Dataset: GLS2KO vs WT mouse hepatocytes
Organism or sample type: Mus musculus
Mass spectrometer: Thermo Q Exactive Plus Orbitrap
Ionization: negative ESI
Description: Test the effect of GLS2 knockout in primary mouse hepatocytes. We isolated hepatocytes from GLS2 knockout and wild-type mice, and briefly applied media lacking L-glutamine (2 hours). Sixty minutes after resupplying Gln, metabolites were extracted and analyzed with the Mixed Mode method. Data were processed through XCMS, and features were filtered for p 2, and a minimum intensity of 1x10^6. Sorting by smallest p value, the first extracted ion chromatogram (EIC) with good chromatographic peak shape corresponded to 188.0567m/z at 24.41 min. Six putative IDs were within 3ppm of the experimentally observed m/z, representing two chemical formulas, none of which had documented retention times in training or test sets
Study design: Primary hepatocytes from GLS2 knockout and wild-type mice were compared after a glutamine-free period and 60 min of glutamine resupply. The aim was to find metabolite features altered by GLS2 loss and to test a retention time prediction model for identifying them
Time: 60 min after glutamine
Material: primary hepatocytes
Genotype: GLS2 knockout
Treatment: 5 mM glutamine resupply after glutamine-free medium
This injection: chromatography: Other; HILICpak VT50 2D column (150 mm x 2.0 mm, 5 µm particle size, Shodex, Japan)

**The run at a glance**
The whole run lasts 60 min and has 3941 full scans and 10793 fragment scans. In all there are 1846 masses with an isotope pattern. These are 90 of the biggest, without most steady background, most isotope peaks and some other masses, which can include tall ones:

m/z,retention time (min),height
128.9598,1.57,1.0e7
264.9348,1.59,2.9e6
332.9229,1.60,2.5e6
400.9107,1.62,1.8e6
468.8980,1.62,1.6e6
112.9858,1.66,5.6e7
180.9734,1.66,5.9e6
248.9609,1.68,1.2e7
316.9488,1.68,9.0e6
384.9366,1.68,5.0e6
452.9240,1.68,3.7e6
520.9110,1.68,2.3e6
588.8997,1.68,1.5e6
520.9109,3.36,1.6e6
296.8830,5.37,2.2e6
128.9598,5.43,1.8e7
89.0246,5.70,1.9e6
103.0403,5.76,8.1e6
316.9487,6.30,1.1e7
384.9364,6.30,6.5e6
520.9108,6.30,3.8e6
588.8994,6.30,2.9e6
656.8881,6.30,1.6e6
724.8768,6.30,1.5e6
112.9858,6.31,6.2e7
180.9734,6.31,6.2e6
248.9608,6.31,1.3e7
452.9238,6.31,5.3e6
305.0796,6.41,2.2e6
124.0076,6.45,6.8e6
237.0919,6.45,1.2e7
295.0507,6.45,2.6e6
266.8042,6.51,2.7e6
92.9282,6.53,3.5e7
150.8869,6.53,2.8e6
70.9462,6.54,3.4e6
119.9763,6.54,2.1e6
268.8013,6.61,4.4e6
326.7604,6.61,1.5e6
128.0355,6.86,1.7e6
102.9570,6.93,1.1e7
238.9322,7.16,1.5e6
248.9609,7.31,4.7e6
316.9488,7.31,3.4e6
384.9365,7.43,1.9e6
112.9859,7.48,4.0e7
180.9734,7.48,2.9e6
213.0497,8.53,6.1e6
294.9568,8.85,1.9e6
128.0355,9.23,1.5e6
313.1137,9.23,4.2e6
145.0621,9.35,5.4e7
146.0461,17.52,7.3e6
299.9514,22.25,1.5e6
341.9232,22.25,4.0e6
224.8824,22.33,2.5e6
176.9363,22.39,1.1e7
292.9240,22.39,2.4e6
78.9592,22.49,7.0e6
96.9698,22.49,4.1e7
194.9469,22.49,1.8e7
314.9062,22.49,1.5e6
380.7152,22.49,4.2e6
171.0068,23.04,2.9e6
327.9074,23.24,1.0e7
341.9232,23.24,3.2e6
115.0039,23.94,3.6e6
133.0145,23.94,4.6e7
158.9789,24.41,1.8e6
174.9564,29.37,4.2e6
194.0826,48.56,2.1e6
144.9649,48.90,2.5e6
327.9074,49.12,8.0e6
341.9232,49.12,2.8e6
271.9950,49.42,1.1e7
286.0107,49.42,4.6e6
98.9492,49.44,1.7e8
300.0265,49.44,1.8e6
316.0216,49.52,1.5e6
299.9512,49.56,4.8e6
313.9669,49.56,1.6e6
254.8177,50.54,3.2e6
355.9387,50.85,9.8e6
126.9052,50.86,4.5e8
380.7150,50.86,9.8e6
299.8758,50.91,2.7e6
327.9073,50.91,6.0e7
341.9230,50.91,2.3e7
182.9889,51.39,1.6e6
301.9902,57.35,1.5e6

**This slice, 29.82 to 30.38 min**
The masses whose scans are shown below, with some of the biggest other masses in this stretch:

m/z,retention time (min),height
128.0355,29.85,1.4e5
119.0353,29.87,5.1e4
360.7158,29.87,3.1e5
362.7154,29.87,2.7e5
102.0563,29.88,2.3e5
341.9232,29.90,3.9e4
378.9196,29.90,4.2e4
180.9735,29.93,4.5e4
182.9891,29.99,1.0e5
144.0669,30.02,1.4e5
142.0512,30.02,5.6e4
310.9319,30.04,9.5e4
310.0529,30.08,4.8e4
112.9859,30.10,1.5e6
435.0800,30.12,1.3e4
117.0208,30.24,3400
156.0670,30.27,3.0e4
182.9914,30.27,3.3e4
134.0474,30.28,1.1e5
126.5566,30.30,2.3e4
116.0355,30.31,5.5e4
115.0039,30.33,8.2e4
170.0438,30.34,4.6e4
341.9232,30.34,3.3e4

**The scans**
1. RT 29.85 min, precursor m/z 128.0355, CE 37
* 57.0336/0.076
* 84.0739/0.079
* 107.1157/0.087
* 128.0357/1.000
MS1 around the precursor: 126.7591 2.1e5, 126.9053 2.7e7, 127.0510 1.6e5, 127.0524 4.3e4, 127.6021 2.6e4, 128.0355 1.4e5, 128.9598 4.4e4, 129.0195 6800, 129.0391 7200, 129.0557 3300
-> The ion is C5H6NO3-.

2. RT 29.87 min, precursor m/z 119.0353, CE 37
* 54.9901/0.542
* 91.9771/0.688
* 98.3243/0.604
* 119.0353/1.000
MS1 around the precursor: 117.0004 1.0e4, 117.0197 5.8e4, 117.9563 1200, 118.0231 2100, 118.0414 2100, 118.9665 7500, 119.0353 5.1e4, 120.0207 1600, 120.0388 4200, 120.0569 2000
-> The ion is C4H7O4-. This scan alone may not settle the call. Some main peaks are unassigned, so the spectrum may be mixed.

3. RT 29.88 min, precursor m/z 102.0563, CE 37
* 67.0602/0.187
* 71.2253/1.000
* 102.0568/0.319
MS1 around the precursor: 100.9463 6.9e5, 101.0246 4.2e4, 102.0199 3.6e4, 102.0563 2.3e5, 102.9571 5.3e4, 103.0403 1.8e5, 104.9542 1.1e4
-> The ion is C4H8NO2-. Possibly formed in the source. Some main peaks are unassigned, so the spectrum may be mixed.

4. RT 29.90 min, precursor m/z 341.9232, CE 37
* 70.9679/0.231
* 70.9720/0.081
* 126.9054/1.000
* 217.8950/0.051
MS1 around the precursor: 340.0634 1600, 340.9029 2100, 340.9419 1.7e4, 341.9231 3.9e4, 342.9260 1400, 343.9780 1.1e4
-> Likely inorganic or metal-containing ion.

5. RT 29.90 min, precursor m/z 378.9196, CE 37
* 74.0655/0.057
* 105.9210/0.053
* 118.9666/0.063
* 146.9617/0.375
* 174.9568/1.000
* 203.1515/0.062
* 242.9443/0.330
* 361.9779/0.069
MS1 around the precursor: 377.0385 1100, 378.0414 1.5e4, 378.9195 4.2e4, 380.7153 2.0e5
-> Likely inorganic or metal-containing ion.

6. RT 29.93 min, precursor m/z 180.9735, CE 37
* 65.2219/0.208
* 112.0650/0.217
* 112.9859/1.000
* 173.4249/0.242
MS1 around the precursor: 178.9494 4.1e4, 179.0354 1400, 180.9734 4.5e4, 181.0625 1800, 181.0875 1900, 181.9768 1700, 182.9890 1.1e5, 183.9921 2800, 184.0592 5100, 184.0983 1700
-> Tentatively Trifluoroacetic acid, O=C(O)C(F)(F)F (C2HF3O2, [M-H+HCOONa]-). This ion alone may not settle the call.

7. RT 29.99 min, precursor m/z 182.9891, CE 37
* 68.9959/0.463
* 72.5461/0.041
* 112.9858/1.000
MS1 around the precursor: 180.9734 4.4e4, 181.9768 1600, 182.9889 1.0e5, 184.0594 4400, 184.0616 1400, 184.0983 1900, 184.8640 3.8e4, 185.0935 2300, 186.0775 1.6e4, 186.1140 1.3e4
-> The ion is C3HF6O2-.

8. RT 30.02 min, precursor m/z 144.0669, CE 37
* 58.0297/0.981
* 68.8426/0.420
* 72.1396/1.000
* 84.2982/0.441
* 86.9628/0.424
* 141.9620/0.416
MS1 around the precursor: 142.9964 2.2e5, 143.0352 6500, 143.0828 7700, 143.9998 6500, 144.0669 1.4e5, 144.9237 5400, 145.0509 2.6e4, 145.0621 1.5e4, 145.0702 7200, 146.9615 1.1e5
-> Ion C6H10NO3-, likely [M-H]- of C6H11NO3; structure open. Some main peaks are unassigned, so the spectrum may be mixed.

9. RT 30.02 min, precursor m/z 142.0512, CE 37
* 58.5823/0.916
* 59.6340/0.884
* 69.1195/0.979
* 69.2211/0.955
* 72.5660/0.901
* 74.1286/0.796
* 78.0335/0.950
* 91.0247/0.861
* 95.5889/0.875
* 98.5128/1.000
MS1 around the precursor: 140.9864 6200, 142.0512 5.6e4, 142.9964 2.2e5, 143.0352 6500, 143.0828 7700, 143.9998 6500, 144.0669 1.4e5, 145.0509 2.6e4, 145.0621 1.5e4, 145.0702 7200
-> The ion is C6H8NO3-. This ion alone may not settle the call. Some main peaks are unassigned, so the spectrum may be mixed.

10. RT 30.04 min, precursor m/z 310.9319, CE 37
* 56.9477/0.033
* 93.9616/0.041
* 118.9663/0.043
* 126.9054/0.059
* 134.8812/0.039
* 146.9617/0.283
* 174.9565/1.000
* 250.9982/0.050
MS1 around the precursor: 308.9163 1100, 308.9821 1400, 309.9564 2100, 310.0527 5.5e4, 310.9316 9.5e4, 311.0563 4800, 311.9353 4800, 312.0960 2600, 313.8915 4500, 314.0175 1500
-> Likely inorganic or metal-containing ion.

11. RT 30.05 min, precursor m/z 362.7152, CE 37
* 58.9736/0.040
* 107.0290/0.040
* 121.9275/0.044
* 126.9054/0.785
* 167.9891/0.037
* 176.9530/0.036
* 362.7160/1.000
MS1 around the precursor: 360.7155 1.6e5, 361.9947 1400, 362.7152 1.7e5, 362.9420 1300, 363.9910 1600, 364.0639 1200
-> Likely inorganic or metal-containing ion.

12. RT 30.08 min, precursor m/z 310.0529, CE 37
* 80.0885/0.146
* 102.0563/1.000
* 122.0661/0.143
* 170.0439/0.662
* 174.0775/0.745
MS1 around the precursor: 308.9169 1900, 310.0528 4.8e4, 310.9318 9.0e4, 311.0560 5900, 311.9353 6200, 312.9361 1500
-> Formula candidates: C8H12N3O10-, score 0.13.

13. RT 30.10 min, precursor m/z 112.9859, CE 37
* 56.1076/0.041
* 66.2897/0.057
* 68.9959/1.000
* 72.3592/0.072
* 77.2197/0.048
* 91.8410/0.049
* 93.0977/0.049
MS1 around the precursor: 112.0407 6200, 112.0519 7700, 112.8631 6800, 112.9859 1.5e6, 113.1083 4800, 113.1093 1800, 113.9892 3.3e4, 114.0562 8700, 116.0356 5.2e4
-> Likely Trifluoroacetic acid, O=C(O)C(F)(F)F (C2HF3O2, [M-H]-). This scan alone may not settle the call.
Candidates for C2HF3O2 [M-H]-, with the chance of each: 0.77 Trifluoroacetic acid, O=C(O)C(F)(F)F; 0.23 other

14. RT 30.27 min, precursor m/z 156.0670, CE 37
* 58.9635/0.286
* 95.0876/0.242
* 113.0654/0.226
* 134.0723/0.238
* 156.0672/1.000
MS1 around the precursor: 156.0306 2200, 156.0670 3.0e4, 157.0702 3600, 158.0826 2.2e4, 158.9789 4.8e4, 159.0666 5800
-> Ion C7H10NO3-, likely [M-H]- of C7H11NO3; structure open.

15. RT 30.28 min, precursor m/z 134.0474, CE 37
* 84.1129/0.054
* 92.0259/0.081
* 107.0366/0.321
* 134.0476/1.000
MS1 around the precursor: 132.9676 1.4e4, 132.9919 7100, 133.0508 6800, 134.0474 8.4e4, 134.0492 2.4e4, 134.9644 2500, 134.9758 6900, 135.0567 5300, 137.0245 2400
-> Tentatively Adenine, Nc1nc[nH]c2ncnc1-2 (C5H5N5, [M-H]-).
Candidates for C5H5N5 [M-H]-, with the chance of each: 0.51 Adenine, Nc1nc[nH]c2ncnc1-2; 0.15 1H-Pyrazolo[3,4-d]pyrimidin-4-amine, Nc1ncnc2[nH]ncc12; 0.34 other

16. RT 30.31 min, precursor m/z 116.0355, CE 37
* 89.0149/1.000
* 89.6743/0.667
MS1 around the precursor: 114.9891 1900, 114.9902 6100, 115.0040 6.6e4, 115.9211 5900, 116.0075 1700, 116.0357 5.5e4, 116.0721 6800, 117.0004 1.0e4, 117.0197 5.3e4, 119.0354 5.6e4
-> Best ion formula, uncertain: C4H6NO3-. This scan alone may not settle the call. Some main peaks are unassigned, so the spectrum may be mixed.

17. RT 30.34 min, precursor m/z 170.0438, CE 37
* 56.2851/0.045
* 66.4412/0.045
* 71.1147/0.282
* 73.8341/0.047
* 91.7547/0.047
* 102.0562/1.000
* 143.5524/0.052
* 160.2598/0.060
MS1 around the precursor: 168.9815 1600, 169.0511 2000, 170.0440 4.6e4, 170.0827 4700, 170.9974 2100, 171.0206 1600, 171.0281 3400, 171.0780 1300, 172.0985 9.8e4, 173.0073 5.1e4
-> The ion is C5H9NNaO4-. This ion alone may not settle the call.

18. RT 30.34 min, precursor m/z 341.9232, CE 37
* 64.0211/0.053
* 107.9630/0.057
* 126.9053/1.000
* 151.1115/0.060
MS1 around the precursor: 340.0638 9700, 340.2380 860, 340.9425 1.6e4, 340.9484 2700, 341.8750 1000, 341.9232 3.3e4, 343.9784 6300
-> Likely inorganic or metal-containing ion.

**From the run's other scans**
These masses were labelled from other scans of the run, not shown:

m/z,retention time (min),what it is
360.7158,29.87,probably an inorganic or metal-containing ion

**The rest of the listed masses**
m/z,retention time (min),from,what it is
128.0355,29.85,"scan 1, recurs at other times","probably C5H6NO3- (perhaps background, or a peak's tail)"
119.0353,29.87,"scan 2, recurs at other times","probably C4H7O4- (the spectrum may be mixed) (perhaps background, or a peak's tail)"
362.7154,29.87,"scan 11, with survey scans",probably an isotope peak of 360.7158
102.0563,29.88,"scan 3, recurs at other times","probably C4H8NO2- (the spectrum may be mixed) (perhaps background, or a peak's tail)"
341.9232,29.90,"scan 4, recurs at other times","probably an inorganic or metal-containing ion (perhaps background, or a peak's tail)"
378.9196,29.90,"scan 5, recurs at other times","probably an inorganic or metal-containing ion (perhaps background, or a peak's tail)"
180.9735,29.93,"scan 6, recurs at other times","tentatively Trifluoroacetic acid, C2HF3O2 [M-H+HCOONa]-, usually a lab contaminant (perhaps background, or a peak's tail)"
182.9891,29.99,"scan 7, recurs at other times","C3HF6O2- (perhaps background, or a peak's tail)"
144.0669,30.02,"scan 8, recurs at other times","probably C6H11NO3 [M-H]- (the spectrum may be mixed) (perhaps background, or a peak's tail)"
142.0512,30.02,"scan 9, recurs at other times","probably C6H8NO3- (the spectrum may be mixed) (perhaps background, or a peak's tail)"
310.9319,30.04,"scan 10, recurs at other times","probably an inorganic or metal-containing ion (perhaps background, or a peak's tail)"
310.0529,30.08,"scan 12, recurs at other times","no label (perhaps background, or a peak's tail)"
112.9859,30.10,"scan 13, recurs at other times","likely Trifluoroacetic acid, C2HF3O2 [M-H]-, usually a lab contaminant (perhaps background, or a peak's tail)"
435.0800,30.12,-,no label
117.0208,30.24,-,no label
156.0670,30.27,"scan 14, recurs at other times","probably C7H11NO3 [M-H]- (perhaps background, or a peak's tail)"
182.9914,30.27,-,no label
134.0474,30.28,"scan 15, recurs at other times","tentatively Adenine, C5H5N5 [M-H]- (perhaps background, or a peak's tail)"
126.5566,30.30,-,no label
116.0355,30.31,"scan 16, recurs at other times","tentatively C4H6NO3- (the spectrum may be mixed) (perhaps background, or a peak's tail)"
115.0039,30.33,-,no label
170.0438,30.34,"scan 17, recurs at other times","probably C5H9NNaO4- (perhaps background, or a peak's tail)"
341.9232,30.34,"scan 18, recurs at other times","probably an inorganic or metal-containing ion (perhaps background, or a peak's tail)"